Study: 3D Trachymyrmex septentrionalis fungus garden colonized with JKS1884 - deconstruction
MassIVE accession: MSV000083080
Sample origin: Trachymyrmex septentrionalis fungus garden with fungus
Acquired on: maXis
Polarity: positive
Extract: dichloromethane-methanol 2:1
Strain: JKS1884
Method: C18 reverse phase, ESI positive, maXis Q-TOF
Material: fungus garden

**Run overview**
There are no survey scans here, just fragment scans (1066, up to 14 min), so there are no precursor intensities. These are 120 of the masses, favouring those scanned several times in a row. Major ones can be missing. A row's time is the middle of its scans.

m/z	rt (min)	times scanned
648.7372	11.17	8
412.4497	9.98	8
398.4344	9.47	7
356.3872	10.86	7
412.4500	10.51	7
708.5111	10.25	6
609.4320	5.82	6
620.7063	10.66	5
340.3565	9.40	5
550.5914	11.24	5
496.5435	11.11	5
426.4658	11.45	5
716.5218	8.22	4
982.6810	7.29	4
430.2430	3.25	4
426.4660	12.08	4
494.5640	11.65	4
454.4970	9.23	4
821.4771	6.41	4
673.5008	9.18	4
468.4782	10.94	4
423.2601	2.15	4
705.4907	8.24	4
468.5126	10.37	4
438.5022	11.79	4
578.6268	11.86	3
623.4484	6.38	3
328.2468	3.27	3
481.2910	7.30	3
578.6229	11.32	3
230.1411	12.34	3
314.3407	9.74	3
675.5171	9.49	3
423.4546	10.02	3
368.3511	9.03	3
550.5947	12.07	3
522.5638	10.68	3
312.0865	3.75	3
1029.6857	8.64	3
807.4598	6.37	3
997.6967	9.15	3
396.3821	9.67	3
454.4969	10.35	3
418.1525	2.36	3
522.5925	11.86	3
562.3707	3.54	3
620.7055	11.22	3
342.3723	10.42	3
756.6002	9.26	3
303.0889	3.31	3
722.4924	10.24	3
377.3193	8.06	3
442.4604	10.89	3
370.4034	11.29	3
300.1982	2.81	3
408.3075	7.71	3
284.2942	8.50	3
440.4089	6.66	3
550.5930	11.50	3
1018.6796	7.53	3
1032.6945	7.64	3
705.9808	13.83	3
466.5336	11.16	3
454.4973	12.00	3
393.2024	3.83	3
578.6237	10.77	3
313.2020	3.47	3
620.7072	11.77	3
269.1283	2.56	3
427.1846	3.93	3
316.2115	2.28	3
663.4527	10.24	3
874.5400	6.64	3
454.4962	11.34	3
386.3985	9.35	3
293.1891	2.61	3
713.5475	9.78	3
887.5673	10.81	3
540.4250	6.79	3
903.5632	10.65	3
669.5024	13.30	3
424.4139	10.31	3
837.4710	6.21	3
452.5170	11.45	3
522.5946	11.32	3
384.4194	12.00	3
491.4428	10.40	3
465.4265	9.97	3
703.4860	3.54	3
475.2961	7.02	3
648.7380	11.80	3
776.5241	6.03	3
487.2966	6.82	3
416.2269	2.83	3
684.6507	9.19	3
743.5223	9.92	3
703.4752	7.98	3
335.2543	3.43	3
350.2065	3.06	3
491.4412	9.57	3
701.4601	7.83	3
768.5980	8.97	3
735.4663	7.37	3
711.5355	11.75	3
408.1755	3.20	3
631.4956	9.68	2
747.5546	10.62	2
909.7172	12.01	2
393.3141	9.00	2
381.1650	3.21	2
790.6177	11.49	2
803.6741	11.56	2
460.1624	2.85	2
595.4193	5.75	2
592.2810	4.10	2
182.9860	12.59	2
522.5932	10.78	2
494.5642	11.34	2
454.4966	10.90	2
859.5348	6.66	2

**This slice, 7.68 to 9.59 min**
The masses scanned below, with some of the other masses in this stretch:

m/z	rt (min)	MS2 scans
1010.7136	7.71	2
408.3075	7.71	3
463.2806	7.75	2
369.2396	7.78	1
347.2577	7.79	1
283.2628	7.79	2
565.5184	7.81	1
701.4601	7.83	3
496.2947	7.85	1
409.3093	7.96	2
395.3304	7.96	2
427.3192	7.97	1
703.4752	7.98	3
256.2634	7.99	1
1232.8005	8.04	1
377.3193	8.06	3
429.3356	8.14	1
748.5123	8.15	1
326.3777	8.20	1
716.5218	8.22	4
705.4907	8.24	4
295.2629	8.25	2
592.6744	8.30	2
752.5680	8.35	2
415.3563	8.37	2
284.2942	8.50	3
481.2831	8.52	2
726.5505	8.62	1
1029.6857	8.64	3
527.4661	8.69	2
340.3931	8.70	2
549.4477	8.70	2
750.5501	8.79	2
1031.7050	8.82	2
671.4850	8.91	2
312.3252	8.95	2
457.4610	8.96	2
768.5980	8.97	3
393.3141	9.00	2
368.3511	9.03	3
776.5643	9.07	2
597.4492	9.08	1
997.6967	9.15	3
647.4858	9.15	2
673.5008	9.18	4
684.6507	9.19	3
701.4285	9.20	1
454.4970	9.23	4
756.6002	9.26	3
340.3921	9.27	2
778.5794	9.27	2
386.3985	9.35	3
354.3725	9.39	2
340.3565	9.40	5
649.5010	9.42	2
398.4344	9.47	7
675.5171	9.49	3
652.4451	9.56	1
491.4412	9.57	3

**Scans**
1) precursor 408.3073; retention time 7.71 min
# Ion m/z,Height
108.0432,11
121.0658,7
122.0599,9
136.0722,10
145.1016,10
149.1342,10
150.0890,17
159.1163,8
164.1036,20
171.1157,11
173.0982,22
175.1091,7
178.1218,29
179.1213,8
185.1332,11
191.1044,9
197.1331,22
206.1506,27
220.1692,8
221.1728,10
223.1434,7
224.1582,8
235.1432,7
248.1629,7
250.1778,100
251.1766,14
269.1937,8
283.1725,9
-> Ion formula probably C22H43NNaO4+. A better scan would help confirm this.
Fragment ions:
m/z 121.0658 C8H9O+
m/z 122.0599 C7H8NO+
m/z 145.1016 C11H13+
m/z 150.0890 C7H13NNaO+
m/z 159.1163 C12H15+
m/z 175.1091 C10H16NaO+
m/z 185.1332 C14H17+
m/z 191.1044 C10H16NaO2+
m/z 197.1331 C15H17+
m/z 206.1506 C11H21NNaO+
m/z 220.1692 C14H22NO+
m/z 248.1629 C13H23NNaO2+
m/z 250.1778 C13H25NNaO2+

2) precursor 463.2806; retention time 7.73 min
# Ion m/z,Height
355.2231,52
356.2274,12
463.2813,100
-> C28H40NaO4+; most likely C28H40O4 as [M+Na]+. No structure assigned.
Fragment ions:
m/z 355.2231 C21H32NaO3+
m/z 463.2813 C28H40NaO4+ (precursor)
Structure candidates for C28H40O4 [M+Na]+, most likely first:
48% Jiangxienone, CC(C)C(C)C=CC(C)C1CCC2C(=CC(=O)OC3(C)CCC=CC3=O)C(=O)CCC21C
52% none of these

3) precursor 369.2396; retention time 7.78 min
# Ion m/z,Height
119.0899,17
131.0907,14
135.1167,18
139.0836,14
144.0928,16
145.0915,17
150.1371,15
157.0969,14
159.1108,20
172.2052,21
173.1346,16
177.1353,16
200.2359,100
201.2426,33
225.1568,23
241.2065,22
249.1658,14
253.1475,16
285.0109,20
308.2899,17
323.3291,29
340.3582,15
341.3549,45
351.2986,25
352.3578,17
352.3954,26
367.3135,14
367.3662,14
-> Composition C22H34NaO3+; not identified further. This ion alone may not settle the call.

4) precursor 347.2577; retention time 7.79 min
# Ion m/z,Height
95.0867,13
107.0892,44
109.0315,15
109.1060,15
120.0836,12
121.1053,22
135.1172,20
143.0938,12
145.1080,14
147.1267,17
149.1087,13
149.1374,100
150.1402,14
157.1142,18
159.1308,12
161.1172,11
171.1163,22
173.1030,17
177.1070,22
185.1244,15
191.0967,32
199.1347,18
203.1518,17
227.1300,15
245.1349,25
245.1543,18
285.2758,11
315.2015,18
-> Ion formula probably C22H35O3+. Some main peaks are unassigned, so the spectrum may be mixed.

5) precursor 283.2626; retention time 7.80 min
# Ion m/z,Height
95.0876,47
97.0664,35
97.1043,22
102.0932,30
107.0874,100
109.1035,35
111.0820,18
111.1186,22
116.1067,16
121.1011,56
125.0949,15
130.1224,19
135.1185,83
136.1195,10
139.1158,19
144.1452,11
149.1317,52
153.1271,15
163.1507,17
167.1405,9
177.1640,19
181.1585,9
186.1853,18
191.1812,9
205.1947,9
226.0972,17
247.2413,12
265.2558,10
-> Ion formula probably C18H35O2+. A better scan would help confirm this. Some main peaks are unassigned, so the spectrum may be mixed.

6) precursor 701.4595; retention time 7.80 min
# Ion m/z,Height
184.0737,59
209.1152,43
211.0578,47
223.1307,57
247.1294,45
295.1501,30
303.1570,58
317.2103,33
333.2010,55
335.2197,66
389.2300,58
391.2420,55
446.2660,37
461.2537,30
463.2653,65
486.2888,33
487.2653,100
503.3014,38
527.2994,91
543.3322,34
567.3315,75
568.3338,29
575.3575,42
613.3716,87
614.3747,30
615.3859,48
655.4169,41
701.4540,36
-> Precursor loses C2H6O to 655.4169. Candidate ion formulas, none certain: C43H59F2N4O2+, score 0.19.

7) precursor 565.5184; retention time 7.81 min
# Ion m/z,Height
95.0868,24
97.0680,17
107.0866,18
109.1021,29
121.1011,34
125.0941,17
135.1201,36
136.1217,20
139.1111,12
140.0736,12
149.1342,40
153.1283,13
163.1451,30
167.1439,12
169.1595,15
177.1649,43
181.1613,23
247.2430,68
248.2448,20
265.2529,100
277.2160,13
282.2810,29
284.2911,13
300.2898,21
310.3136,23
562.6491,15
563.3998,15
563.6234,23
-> Composition C36H69O4+; not identified further.

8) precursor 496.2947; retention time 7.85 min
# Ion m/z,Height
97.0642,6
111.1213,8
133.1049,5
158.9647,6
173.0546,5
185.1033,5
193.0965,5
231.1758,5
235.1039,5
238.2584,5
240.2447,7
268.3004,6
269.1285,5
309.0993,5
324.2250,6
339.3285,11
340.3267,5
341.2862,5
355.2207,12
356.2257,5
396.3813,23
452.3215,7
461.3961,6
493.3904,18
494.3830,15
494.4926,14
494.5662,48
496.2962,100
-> Ion formula probably C28H44NNaO3P+. This ion alone may not settle the call.

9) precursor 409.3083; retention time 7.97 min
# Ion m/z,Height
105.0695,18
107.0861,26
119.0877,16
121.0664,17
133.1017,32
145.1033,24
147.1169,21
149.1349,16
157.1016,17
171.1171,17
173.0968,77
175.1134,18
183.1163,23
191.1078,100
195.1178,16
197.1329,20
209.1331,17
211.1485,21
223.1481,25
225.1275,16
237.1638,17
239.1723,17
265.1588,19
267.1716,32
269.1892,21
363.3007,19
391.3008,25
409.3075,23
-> Ion formula probably C28H41O2+.
Fragment ions:
m/z 105.0695 C8H9+
m/z 107.0861 C8H11+
m/z 133.1017 C10H13+
m/z 147.1169 C11H15+
m/z 157.1016 C12H13+
m/z 171.1171 C13H15+
m/z 173.0968 C12H13O+
m/z 183.1163 C14H15+
m/z 191.1078 C12H15O2+
m/z 195.1178 C15H15+
m/z 197.1329 C15H17+
m/z 209.1331 C16H17+
m/z 211.1485 C16H19+
m/z 223.1481 C17H19+
m/z 225.1275 C16H17O+
m/z 237.1638 C18H21+
m/z 265.1588 C19H21O+
m/z 269.1892 C19H25O+
m/z 391.3008 C28H39O+
m/z 409.3075 C28H41O2+ (precursor)

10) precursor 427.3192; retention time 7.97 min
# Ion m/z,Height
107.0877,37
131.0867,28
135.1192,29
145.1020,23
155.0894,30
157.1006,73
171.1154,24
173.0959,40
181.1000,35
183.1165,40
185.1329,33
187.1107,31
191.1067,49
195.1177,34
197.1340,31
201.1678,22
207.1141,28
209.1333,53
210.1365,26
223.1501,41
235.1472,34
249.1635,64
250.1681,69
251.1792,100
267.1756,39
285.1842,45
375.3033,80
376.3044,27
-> Ion formula probably C28H43O3+.

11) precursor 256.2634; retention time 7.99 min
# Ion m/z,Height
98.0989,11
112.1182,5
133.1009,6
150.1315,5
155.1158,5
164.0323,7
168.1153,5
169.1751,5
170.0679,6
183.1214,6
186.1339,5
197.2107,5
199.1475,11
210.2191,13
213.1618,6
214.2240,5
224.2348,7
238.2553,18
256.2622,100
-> Composition C16H34NO+; not identified further. A better scan would help confirm this.

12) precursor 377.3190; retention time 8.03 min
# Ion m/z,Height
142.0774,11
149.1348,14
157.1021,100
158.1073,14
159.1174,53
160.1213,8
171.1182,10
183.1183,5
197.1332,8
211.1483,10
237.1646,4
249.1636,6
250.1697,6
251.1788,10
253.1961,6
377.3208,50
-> Ion formula probably C28H41+.
Fragment ions:
m/z 142.0774 C11H10+•
m/z 157.1021 C12H13+
m/z 159.1174 C12H15+
m/z 197.1332 C15H17+
m/z 211.1483 C16H19+
m/z 237.1646 C18H21+
m/z 249.1636 C19H21+
m/z 251.1788 C19H23+
m/z 253.1961 C19H25+
m/z 377.3208 C28H41+ (precursor)

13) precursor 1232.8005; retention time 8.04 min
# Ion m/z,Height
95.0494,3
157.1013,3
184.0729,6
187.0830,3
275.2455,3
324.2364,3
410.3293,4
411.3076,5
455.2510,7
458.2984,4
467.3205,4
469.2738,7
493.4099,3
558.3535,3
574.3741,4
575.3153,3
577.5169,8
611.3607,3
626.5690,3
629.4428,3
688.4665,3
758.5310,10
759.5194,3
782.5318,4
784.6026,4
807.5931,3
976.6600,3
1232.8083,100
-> Small ions: 157.1013 C12H13+, 95.0494 C6H7O+.

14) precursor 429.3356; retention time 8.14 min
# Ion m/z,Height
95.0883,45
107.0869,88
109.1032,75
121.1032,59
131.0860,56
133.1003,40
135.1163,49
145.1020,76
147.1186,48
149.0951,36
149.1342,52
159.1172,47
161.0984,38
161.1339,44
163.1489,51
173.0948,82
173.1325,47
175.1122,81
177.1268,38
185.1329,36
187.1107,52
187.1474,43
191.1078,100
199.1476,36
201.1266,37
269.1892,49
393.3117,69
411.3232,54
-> Ion formula probably C28H45O3+. This ion alone may not settle the call.

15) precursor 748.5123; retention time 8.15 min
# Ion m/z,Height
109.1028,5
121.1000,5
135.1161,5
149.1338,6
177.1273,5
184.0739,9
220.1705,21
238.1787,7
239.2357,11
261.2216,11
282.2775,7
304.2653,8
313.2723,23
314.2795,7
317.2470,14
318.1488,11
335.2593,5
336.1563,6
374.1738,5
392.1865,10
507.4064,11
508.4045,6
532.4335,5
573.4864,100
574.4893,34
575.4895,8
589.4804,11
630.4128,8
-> C39H75NO10P+; most likely C39H74NO10P as [M+H]+. No structure assigned.
Fragment ions:
m/z 135.1161 C10H15+
m/z 177.1273 C12H17O+
m/z 184.0739 C5H15NO4P+
m/z 220.1705 C14H22NO+
m/z 261.2216 C18H29O+
m/z 304.2653 C20H34NO+
m/z 313.2723 C19H37O3+
m/z 317.2470 C21H33O2+
m/z 318.1488 C21H20NO2+
m/z 335.2593 C21H35O3+
m/z 336.1563 C14H27NO6P+
m/z 507.4064 C31H55O5+
m/z 573.4864 C37H65O4+
m/z 589.4804 C37H65O5+
m/z 630.4128 C33H61NO8P+

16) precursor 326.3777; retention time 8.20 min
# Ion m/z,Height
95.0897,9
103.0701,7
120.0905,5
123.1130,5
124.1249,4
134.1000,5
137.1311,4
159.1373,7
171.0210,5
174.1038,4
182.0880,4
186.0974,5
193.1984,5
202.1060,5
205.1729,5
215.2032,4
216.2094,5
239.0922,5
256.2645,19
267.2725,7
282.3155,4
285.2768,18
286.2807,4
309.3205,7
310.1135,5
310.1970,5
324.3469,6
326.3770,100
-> Ion formula probably C22H48N+.

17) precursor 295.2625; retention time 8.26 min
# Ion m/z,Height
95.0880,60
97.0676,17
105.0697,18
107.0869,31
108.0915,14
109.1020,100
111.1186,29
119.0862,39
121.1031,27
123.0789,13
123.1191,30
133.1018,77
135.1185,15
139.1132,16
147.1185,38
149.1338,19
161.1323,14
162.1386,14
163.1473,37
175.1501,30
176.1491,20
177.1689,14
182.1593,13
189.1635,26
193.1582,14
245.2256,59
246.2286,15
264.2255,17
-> Composition C19H35O2+; not identified further. A better scan would help confirm this.

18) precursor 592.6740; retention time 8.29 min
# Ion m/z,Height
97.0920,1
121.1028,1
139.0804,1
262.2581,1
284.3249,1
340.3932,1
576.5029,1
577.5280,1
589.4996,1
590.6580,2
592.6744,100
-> Ion formula probably C41H86N+.

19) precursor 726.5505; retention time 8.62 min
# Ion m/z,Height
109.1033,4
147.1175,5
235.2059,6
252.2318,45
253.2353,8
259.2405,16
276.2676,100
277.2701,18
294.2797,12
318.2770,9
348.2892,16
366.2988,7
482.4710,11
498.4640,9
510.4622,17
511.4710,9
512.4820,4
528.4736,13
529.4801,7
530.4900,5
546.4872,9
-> Probably HexCer 35:3;O3, C41H75NO9, as [M+H]+.
Fragment ions:
m/z 147.1175 C11H15+
m/z 235.2059 C16H27O+
m/z 252.2318 C16H30NO+
m/z 276.2676 C19H34N+
m/z 294.2797 C19H36NO+
m/z 348.2892 C22H38NO2+
m/z 366.2988 C22H40NO3+
m/z 482.4710 C34H60N+
m/z 511.4710 C32H63O4+
m/z 512.4820 C35H62NO+
m/z 529.4801 C39H61+
m/z 546.4872 C35H64NO3+

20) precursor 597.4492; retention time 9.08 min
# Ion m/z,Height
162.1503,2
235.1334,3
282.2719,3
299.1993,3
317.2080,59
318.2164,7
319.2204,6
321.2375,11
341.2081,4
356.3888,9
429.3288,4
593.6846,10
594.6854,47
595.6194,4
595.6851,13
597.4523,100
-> Ion formula probably C36H62NaO5+.

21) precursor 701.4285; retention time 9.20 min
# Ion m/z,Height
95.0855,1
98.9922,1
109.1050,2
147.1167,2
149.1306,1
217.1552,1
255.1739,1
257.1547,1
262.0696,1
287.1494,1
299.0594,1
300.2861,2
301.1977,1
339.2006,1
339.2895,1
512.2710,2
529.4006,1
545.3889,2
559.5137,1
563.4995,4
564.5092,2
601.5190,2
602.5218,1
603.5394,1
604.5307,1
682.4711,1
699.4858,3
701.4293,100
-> Small ions: 147.1167 C11H15+, 95.0855 C7H11+.

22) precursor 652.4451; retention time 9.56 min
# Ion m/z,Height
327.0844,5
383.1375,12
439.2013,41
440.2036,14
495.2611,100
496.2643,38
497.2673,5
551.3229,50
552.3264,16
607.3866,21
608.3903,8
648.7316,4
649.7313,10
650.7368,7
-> Precursor loses C2H7N to 607.3866. Candidate ion formulas, none certain: C33H66NO9S+, score 0.32.

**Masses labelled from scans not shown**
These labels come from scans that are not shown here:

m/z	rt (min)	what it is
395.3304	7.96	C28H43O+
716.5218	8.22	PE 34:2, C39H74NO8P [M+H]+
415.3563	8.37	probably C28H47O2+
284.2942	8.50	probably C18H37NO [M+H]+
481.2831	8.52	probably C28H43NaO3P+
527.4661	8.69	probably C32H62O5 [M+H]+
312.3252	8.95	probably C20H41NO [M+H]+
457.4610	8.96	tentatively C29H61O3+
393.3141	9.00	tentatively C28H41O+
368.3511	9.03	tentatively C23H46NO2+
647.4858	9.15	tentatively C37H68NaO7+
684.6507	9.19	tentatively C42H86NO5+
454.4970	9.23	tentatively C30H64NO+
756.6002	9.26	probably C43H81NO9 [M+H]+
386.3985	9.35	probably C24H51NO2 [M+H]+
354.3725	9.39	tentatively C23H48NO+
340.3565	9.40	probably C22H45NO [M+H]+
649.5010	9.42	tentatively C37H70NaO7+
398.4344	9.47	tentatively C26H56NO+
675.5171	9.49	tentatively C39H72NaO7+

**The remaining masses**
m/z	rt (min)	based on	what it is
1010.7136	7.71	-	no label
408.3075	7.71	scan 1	tentatively C22H43NNaO4+
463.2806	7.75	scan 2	probably C28H40O4 [M+Na]+
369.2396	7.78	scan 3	probably C22H34NaO3+
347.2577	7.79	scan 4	tentatively C22H35O3+ (the spectrum may be mixed)
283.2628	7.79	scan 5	tentatively C18H35O2+ (the spectrum may be mixed)
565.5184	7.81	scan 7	probably C36H69O4+
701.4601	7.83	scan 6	no label
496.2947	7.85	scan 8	tentatively C28H44NNaO3P+
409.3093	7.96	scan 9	tentatively C28H41O2+
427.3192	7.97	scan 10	tentatively C28H43O3+
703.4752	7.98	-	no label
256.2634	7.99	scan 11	probably C16H34NO+
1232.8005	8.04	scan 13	no label
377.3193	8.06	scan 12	tentatively C28H41+
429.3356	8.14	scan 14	tentatively C28H45O3+
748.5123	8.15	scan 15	probably C39H74NO10P [M+H]+
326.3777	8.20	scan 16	tentatively C22H48N+
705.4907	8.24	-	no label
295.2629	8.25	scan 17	probably C19H35O2+
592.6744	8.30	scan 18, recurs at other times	tentatively C41H86N+ (perhaps background, or a peak's tail)
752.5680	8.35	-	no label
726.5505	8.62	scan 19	likely HexCer 35:3;O3, C41H75NO9 [M+H]+
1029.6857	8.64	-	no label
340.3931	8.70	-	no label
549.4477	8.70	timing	probably [M+Na]+ of the molecule that gives 527.4661 (C32H62O5)
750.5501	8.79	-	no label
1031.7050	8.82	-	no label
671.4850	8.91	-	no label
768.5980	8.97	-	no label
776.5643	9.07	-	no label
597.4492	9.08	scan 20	tentatively C36H62NaO5+
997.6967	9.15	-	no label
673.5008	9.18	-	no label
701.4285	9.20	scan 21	no label
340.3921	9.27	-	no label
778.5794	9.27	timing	probably [M+Na]+ of the molecule that gives 756.6002 (C43H81NO9)
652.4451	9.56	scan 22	no label
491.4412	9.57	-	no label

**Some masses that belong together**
- At 8.69 min, 2 masses probably come from one molecule, C32H62O5: 527.4661 [M+H]+ and 549.4477 [M+Na]+.
- At 9.26 min, 2 masses probably come from one molecule, C43H81NO9: 756.6002 [M+H]+ and 778.5794 [M+Na]+.